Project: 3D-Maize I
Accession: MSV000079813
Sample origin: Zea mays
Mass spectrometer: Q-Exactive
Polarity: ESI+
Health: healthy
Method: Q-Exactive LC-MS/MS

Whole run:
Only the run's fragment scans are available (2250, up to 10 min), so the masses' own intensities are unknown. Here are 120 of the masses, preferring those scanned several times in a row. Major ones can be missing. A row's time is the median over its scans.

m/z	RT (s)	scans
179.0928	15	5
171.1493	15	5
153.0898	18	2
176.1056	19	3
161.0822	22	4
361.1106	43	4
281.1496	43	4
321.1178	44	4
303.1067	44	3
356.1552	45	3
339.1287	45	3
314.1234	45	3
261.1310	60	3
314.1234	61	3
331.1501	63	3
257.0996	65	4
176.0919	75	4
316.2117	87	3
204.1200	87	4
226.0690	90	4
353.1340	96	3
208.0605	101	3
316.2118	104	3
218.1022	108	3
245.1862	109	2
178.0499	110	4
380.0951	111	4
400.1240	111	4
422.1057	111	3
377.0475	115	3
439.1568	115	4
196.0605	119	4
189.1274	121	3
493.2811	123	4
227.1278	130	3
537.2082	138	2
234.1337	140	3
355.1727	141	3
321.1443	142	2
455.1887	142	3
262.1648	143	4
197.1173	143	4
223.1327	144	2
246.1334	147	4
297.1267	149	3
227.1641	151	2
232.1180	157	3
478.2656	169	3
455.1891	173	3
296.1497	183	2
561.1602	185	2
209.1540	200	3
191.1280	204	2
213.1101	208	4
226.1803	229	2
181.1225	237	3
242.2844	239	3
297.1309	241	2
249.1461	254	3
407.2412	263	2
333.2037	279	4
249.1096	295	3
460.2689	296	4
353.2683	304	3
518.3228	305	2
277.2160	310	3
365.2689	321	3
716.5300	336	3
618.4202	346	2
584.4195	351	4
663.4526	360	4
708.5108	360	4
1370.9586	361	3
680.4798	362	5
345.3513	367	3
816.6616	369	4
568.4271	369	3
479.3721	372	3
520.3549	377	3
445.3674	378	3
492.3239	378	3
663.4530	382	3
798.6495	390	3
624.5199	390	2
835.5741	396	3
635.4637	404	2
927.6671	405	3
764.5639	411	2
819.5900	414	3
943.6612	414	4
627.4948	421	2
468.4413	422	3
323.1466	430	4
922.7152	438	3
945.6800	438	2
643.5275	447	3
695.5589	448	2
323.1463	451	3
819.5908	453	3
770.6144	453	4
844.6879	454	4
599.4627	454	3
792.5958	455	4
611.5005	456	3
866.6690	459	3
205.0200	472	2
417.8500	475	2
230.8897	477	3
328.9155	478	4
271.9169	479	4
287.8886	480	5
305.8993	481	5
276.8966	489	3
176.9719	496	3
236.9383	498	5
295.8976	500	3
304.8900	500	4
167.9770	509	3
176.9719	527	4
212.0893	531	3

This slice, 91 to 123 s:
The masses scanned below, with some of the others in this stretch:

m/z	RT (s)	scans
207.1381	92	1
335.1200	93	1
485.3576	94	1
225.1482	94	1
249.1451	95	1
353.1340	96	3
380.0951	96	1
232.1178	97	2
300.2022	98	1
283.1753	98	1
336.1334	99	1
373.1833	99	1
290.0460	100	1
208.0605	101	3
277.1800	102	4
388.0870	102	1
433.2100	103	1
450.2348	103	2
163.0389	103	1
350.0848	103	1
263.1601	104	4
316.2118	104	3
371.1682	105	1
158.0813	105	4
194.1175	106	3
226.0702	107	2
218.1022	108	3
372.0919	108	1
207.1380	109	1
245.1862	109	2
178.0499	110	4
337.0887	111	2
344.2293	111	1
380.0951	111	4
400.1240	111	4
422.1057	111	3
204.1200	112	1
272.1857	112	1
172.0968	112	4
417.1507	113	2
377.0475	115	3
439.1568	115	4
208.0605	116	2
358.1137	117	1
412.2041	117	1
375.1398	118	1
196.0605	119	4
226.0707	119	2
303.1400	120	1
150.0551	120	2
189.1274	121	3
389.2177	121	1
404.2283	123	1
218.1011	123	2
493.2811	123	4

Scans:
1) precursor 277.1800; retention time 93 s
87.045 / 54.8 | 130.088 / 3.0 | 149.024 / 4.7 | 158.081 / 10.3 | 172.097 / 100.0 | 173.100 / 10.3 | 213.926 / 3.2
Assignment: Best ion formula, uncertain: C17H25O3+. A better scan would help confirm this. Much of the strong signal is not assigned to this ion.

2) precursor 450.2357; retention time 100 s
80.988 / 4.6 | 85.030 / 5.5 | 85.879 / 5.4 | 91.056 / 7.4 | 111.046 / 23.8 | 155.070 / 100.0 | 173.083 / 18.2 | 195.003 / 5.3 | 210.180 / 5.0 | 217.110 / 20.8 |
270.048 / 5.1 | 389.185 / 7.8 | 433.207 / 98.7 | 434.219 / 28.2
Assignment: Best ion formula, uncertain: C20H36NO10+. Likely class: Carboxylic acids and derivatives.
Assigned peaks: 433.207: C20H33O10+ loss of NH3; 270.048: C7H12NO10+; 217.110: C13H15NO2+•; 155.070: C8H11O3+; 85.030: C4H5O2+

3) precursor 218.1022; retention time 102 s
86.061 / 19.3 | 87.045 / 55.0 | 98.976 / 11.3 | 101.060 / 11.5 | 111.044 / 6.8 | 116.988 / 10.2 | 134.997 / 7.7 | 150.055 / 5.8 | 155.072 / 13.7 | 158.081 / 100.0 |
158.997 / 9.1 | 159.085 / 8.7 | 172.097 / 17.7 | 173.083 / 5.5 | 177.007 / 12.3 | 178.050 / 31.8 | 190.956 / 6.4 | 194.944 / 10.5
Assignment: Likely formula C9H15NO5 ([M+H]+, ion C9H16NO5+).
Assigned peaks: 172.097: C8H14NO3+ loss of CH2O2; 158.081: C7H12NO3+ loss of C2H4O2; 150.055: C8H8NO2+; 111.044: C6H7O2+; 101.060: C5H9O2+; 87.045: C4H7O2+; 86.061: C4H8NO+

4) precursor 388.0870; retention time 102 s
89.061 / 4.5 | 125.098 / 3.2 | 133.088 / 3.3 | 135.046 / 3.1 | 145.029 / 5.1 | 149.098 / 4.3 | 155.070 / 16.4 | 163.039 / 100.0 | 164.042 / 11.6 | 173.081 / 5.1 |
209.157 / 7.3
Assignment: Likely formula C15H14O11 ([M+NH4]+, ion C15H18NO11+).
Assigned peaks: 173.081: C8H13O4+; 163.039: C9H7O3+; 155.070: C8H11O3+; 145.029: C9H5O2+
Structure candidates for C15H14O11 [M+NH4]+, most likely first: 2-O-Caffeoylhydroxycitric acid, O=C(O)CC(O)(C(=O)O)C(OC(=O)C=Cc1ccc(O)c(O)c1)C(=O)O, p=0.23; none of these, p=0.77

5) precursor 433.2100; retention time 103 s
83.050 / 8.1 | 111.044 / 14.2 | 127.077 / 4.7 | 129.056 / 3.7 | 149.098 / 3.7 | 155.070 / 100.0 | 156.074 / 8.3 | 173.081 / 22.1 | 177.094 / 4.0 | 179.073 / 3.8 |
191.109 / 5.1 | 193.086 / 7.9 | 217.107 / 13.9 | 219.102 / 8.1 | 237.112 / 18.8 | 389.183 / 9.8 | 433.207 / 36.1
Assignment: By mass alone: 111.044 C6H7O2+, 83.050 C5H7O+. No formula scored well. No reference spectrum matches.

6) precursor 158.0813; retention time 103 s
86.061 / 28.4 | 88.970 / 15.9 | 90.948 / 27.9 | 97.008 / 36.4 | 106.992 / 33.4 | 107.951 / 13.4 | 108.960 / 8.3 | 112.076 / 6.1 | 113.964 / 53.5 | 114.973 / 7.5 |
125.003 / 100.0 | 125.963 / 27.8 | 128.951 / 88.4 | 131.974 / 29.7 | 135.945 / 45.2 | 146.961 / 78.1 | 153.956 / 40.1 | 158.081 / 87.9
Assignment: Ion formula C7H12NO3+; adduct and structure open. This ion alone may not settle the call. Much of the strong signal is not assigned to this ion.

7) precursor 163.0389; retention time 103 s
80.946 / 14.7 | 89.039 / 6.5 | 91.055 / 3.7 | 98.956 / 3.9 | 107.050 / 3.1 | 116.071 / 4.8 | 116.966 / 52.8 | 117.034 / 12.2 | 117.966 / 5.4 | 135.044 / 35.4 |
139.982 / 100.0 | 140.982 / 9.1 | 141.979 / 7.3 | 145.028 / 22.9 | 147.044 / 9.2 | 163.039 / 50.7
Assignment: Best ion formula, uncertain: C9H7O3+. May be an in-source fragment. Much of the strong signal is not assigned to this ion.

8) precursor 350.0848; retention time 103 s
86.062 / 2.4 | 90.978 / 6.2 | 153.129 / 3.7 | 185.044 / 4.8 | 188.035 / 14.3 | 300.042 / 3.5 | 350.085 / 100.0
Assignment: Ion formula C14H17NNaO8+; adduct and structure open. A better scan would help confirm this.

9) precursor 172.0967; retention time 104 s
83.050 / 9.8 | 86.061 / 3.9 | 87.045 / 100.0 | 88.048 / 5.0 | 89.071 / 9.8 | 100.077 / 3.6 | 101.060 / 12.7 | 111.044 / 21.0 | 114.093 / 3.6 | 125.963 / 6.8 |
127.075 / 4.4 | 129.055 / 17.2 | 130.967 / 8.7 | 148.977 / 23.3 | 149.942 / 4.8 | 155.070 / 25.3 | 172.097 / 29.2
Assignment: Best ion formula, uncertain: C8H14NO3+.
Assigned peaks: 172.097: C8H14NO3+ (precursor); 155.070: C8H11O3+ loss of NH3; 129.055: C6H9O3+ loss of C2H5N; 127.075: C7H11O2+ loss of CH3NO; 111.044: C6H7O2+ loss of C2H7NO; 101.060: C5H9O2+ loss of C3H5NO; 87.045: C4H7O2+ loss of C4H7NO; 83.050: C5H7O+ loss of C3H7NO2

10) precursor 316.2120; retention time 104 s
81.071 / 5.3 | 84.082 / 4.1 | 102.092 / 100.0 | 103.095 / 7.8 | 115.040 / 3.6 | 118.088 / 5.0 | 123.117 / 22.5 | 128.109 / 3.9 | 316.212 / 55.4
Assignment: Tentatively COC(=O)CCC(=O)OCCN1C(C)(C)CC(O)CC1(C)C or a related isomer (C16H29NO5, [M+H]+). A better scan would help confirm this.
Assigned peaks: 316.212: C16H30NO5+ (precursor); 102.092: C5H12NO+
Structure candidates for C16H29NO5 [M+H]+, most likely first: COC(=O)CCC(=O)OCCN1C(C)(C)CC(O)CC1(C)C, p=0.29; C=C(CC(=O)OC)OOCCN1C(C)(C)CC(O)CC1(C)C, p=0.06; COC(=O)CCC(=O)OCCN1C(C)(C)CCC(O)C1(C)C, p=0.04; COC(=O)CCC(=O)OC1CC(C)(C)N(CCO)C(C)(C)C1 (in silico), p=0.03; none of these, p=0.58

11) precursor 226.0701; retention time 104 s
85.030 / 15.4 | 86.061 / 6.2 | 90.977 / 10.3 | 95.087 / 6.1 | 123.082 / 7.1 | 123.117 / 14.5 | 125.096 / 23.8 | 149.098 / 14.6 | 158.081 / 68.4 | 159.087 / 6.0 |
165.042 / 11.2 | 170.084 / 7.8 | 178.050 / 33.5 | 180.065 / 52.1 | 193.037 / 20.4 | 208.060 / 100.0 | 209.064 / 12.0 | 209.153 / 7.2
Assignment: Likely formula C10H11NO5 ([M+H]+, ion C10H12NO5+).
Assigned peaks: 208.060: C10H10NO4+ loss of H2O; 193.037: C9H7NO4+•; 180.065: C9H10NO3+ loss of CH2O2; 178.050: C9H8NO3+ loss of CH4O2; 165.042: C8H7NO3+•

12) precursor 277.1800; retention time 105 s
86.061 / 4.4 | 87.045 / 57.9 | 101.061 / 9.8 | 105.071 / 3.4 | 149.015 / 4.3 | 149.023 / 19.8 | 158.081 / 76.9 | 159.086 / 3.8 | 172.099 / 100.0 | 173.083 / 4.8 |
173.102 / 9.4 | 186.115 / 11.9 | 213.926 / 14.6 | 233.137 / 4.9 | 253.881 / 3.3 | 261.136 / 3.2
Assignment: Best ion formula, uncertain: C17H25O3+. May be an in-source fragment. Much of the strong signal is not assigned to this ion.

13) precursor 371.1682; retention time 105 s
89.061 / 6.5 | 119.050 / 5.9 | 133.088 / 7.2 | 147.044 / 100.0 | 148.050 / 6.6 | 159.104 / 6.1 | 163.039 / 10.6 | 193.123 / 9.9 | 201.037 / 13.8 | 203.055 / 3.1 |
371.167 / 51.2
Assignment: Candidate ion formulas, none certain: C16H28NaO8+, score 0.18. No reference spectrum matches.

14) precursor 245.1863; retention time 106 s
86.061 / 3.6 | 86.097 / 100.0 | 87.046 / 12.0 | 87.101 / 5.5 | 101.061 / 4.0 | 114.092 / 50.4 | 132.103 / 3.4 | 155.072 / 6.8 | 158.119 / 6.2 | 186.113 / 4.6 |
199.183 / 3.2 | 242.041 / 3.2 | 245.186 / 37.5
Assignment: Likely formula C12H24N2O3 ([M+H]+, ion C12H25N2O3+). Likely class: Carboxylic acids and derivatives. A better scan would help confirm this.
Assigned peaks: 245.186: C12H25N2O3+ (precursor); 186.113: C9H16NO3+ loss of C3H9N; 158.119: C8H16NO2+ loss of C4H9NO; 114.092: C6H12NO+; 86.097: C5H12N+
Structure candidates for C12H24N2O3 [M+H]+, most likely first: Leucylleucine, CC(C)CC(N)C(=O)NC(CC(C)C)C(=O)O, p=0.17; H-Leu-Ile-OH, CCC(C)C(NC(=O)C(N)CC(C)C)C(=O)O, p=0.04; none of these, p=0.79

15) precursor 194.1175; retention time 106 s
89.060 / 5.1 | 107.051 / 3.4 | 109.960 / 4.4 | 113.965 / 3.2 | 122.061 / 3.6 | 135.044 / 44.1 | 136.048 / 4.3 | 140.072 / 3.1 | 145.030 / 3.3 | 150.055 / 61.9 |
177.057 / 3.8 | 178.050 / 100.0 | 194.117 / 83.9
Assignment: Ion formula C11H16NO2+; adduct and structure open.
Assigned peaks: 194.117: C11H16NO2+ (precursor); 150.055: C8H8NO2+ loss of C3H8; 135.044: C8H7O2+ loss of C3H9N

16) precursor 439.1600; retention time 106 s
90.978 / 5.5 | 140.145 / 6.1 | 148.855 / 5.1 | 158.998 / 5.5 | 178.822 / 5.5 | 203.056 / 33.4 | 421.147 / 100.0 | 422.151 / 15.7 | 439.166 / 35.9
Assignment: Likely formula C19H28O10 ([M+Na]+, ion C19H28NaO10+).
Assigned peaks: 421.147: C19H26NaO9+ loss of H2O; 203.056: C8H11O6+; 90.978: C3NaO2+

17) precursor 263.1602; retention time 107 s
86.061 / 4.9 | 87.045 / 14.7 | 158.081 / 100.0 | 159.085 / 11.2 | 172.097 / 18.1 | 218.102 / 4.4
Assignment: Best ion formula, uncertain: C11H23N2O5+.
Assigned peaks: 218.102: C9H16NO5+ loss of C2H7N; 172.097: C8H14NO3+ loss of C3H9NO2; 158.081: C7H12NO3+; 87.045: C4H7O2+
Structure candidates, most likely first: NCCOCCOCCNC(=O)CCCC(=O)O as [M+H]+, p=0.06; 2-(butanoylamino)-5-ethoxy-5-oxopentanoic acid, CCCC(=O)NC(CCC(=O)OCC)C(=O)O as [M+NH4]+, p=0.06; none of these, p=0.88

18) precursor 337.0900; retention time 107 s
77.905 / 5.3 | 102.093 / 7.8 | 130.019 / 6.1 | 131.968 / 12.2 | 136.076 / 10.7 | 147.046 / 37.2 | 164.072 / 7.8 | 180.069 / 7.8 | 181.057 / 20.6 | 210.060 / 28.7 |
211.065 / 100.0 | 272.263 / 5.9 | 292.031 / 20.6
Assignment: Best ion formula, uncertain: C14H18NaO8+. A better scan would help confirm this. Much of the strong signal is not assigned to this ion.

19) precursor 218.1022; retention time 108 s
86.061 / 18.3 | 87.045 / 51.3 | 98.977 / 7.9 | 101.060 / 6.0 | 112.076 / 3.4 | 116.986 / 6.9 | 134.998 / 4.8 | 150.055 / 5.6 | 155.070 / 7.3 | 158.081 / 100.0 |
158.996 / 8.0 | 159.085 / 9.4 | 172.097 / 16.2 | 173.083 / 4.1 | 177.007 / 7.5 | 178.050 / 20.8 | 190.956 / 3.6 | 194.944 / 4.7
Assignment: Likely formula C9H15NO5 ([M+H]+, ion C9H16NO5+).
Assigned peaks: 172.097: C8H14NO3+ loss of CH2O2; 158.081: C7H12NO3+ loss of C2H4O2; 155.070: C8H11O3+ loss of CH5NO2; 150.055: C8H8NO2+; 101.060: C5H9O2+; 87.045: C4H7O2+; 86.061: C4H8NO+

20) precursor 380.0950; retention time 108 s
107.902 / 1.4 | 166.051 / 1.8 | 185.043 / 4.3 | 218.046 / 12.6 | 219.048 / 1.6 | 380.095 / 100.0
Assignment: Tentatively HMBOA + O-Hex, COc1ccc2c(c1)OC(OC1OC(CO)C(O)C(O)C1O)C(=O)N2 or a related isomer (C15H19NO9, [M+Na]+).
Assigned peaks: 380.095: C15H19NNaO9+ (precursor); 218.046: C11H8NO4+; 185.043: C6H10NaO5+

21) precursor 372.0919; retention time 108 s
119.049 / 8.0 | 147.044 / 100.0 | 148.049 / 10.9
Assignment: Best ion formula, uncertain: C15H18NO10+.
Assigned peaks: 147.044: C9H7O2+; 119.049: C8H7O+

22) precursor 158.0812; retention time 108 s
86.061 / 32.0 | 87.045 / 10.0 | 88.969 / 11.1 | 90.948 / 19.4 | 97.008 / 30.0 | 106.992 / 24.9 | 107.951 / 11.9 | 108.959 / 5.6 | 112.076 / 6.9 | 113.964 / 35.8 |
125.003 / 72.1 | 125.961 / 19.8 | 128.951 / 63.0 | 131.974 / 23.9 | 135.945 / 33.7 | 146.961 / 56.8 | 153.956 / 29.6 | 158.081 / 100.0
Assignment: Ion formula C7H12NO3+; adduct and structure open. This ion alone may not settle the call. Much of the strong signal is not assigned to this ion.

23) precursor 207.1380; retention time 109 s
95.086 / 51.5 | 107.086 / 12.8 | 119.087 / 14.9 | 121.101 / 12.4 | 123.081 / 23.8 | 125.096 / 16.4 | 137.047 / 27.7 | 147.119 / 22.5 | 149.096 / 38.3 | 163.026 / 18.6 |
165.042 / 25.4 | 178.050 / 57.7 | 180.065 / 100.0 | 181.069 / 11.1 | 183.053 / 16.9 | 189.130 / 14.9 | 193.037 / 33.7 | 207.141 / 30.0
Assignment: Ion formula C13H19O2+; adduct and structure open. A better scan would help confirm this. Much of the strong signal is not assigned to this ion.

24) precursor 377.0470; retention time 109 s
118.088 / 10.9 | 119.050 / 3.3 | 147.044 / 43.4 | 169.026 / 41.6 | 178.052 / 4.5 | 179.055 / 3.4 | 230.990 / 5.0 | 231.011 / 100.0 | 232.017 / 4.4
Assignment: Tentatively O=C(O)CC(O)(C(=O)O)C(OC(=O)C=Cc1ccc(O)cc1)C(=O)O (C15H14O10, [M+Na]+).
Assigned peaks: 231.011: C6H8NaO8+; 169.026: C9H6NaO2+; 147.044: C9H7O2+
Structure candidates for C15H14O10 [M+Na]+, most likely first: O=C(O)CC(O)(C(=O)O)C(OC(=O)C=Cc1ccc(O)cc1)C(=O)O, p=0.60; none of these, p=0.40

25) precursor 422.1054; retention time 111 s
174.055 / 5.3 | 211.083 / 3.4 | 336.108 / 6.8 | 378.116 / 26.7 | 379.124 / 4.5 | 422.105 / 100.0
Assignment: Likely formula C17H21NO10 ([M+Na]+, ion C17H21NNaO10+).
Assigned peaks: 422.105: C17H21NNaO10+ (precursor); 378.116: C16H21NNaO8+ loss of CO2; 211.083: C7H15O7+; 174.055: C10H8NO2+
Structure candidates for C17H21NO10 [M+Na]+, most likely first: CC(=O)Nc1ccc(OC2OC(COC(=O)CC(=O)O)C(O)C(O)C2O)cc1 (in silico), p=0.07; O=C(O)CC(=O)OCC1OC(Oc2cc3c(cc2O)NCC3)C(O)C(O)C1O (in silico), p=0.03; none of these, p=0.90

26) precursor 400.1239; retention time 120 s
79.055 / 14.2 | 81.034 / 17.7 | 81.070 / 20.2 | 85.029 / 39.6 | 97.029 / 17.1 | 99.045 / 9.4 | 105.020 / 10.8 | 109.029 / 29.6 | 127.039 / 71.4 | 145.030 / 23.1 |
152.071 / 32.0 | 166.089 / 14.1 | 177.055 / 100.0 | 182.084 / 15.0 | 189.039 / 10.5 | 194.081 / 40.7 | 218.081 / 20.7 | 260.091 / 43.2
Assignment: Elutes with scan 25, and together they fit one molecule, C17H21NO10, as [M+Na]+ there and [M+H]+ here. The ion is then C17H22NO10+.
Assigned peaks: 260.091: C14H14NO4+; 218.081: C12H12NO3+; 194.081: C10H12NO3+; 189.039: C7H9O6+; 177.055: C10H9O3+; 152.071: C8H10NO2+; 127.039: C6H7O3+; 109.029: C6H5O2+; 97.029: C5H5O2+; 85.029: C4H5O2+; 81.070: C6H9+; 81.034: C5H5O+; 79.055: C6H7+
Structure candidates for C17H21NO10 [M+H]+, most likely first: O=C(O)CC(=O)OCC1OC(N2C(=O)C3CC=CCC3C2=O)C(O)C(O)C1O (in silico), p=0.14; none of these, p=0.86

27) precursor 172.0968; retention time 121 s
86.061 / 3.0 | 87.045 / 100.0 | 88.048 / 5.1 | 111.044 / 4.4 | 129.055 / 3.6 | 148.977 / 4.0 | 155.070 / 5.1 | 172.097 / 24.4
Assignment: Ion formula C8H14NO3+; adduct and structure open.
Assigned peaks: 172.097: C8H14NO3+ (precursor); 155.070: C8H11O3+ loss of NH3; 111.044: C6H7O2+ loss of C2H7NO; 87.045: C4H7O2+ loss of C4H7NO

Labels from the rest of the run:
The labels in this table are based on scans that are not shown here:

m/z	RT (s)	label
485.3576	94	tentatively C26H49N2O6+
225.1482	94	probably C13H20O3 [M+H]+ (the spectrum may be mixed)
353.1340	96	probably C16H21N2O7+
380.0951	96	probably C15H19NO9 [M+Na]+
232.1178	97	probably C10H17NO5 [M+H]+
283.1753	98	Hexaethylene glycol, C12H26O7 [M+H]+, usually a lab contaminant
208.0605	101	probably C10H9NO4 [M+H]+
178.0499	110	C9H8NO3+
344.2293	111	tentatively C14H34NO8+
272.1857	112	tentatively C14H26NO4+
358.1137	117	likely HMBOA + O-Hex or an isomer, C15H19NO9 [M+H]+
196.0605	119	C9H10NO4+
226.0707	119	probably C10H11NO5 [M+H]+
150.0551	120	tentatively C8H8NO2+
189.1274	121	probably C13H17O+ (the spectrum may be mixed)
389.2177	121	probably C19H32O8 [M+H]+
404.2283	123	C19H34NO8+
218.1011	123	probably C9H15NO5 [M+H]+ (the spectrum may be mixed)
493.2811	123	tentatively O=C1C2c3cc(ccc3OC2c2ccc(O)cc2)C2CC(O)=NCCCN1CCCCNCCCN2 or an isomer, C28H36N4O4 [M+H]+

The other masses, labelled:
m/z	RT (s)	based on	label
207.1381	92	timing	probably [M+H-H2O]+ of the molecule that gives 225.1482 (C13H20O3)
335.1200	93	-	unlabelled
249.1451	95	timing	probably [M+NH4]+ of the molecule that gives 232.1178 (C10H17NO5)
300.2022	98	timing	probably [M+NH4]+ of the molecule that gives 283.1753 (Hexaethylene glycol), usually a lab contaminant
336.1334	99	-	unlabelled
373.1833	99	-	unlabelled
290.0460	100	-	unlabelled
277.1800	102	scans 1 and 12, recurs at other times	tentatively C17H25O3+ (the spectrum may be mixed) (perhaps background, or a peak's tail)
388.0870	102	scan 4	probably C15H14O11 [M+NH4]+
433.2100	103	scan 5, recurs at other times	unlabelled (perhaps background, or a peak's tail)
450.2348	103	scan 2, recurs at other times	tentatively C20H36NO10+ (perhaps background, or a peak's tail)
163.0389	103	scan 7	tentatively C9H7O3+ (the spectrum may be mixed)
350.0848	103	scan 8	probably C14H17NNaO8+
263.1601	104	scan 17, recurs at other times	tentatively C11H23N2O5+ (perhaps background, or a peak's tail)
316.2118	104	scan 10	tentatively COC(=O)CCC(=O)OCCN1C(C)(C)CC(O)CC1(C)C or an isomer, C16H29NO5 [M+H]+, usually a lab contaminant
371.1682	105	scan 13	unlabelled
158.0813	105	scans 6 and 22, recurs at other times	probably C7H12NO3+ (the spectrum may be mixed) (perhaps background, or a peak's tail)
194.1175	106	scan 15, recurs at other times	C11H16NO2+ (perhaps background, or a peak's tail)
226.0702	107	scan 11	probably C10H11NO5 [M+H]+
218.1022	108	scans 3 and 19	probably C9H15NO5 [M+H]+
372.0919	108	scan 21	tentatively C15H18NO10+
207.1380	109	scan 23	probably C13H19O2+ (the spectrum may be mixed)
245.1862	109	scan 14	probably C12H24N2O3 [M+H]+
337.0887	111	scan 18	tentatively C14H18NaO8+ (the spectrum may be mixed)
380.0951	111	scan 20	tentatively HMBOA + O-Hex or an isomer, C15H19NO9 [M+Na]+
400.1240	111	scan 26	probably C17H21NO10 [M+H]+
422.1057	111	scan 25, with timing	probably [M+Na]+ of the molecule that gives 400.1240 (C17H21NO10)
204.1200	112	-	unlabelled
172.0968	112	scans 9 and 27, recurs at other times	tentatively C8H14NO3+ (perhaps background, or a peak's tail)
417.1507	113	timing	probably [M+NH4]+ of the molecule that gives 400.1240 (C17H21NO10)
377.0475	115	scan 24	tentatively O=C(O)CC(O)(C(=O)O)C(OC(=O)C=Cc1ccc(O)cc1)C(=O)O, C15H14O10 [M+Na]+
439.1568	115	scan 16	probably C19H28O10 [M+Na]+
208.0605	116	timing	probably [M+H-H2O]+ of the molecule that gives 226.0707 (C10H11NO5)
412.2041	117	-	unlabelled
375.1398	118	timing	probably [M+NH4]+ of the molecule that gives 358.1137 (likely HMBOA + O-Hex or an isomer)
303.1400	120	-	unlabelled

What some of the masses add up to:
- At 94 s, 2 masses probably come from one molecule, C13H20O3: 225.1482 [M+H]+ and 207.1381 [M+H-H2O]+.
- At 97 s, 2 masses probably come from one molecule, C10H17NO5: 232.1178 [M+H]+ and 249.1451 [M+NH4]+.
- At 98 s, 2 masses probably come from one molecule, Hexaethylene glycol (C12H26O7), usually a lab contaminant: 283.1753 [M+H]+ and 300.2022 [M+NH4]+.
- At 111 s, 3 masses probably come from one molecule, C17H21NO10: 400.1240 [M+H]+, 422.1057 [M+Na]+ and 417.1507 [M+NH4]+.
- At 117 s, 2 masses probably come from one molecule, likely HMBOA + O-Hex or an isomer (C15H19NO9): 358.1137 [M+H]+ and 375.1398 [M+NH4]+.
- At 119 s, 2 masses probably come from one molecule, C10H11NO5: 226.0707 [M+H]+ and 208.0605 [M+H-H2O]+.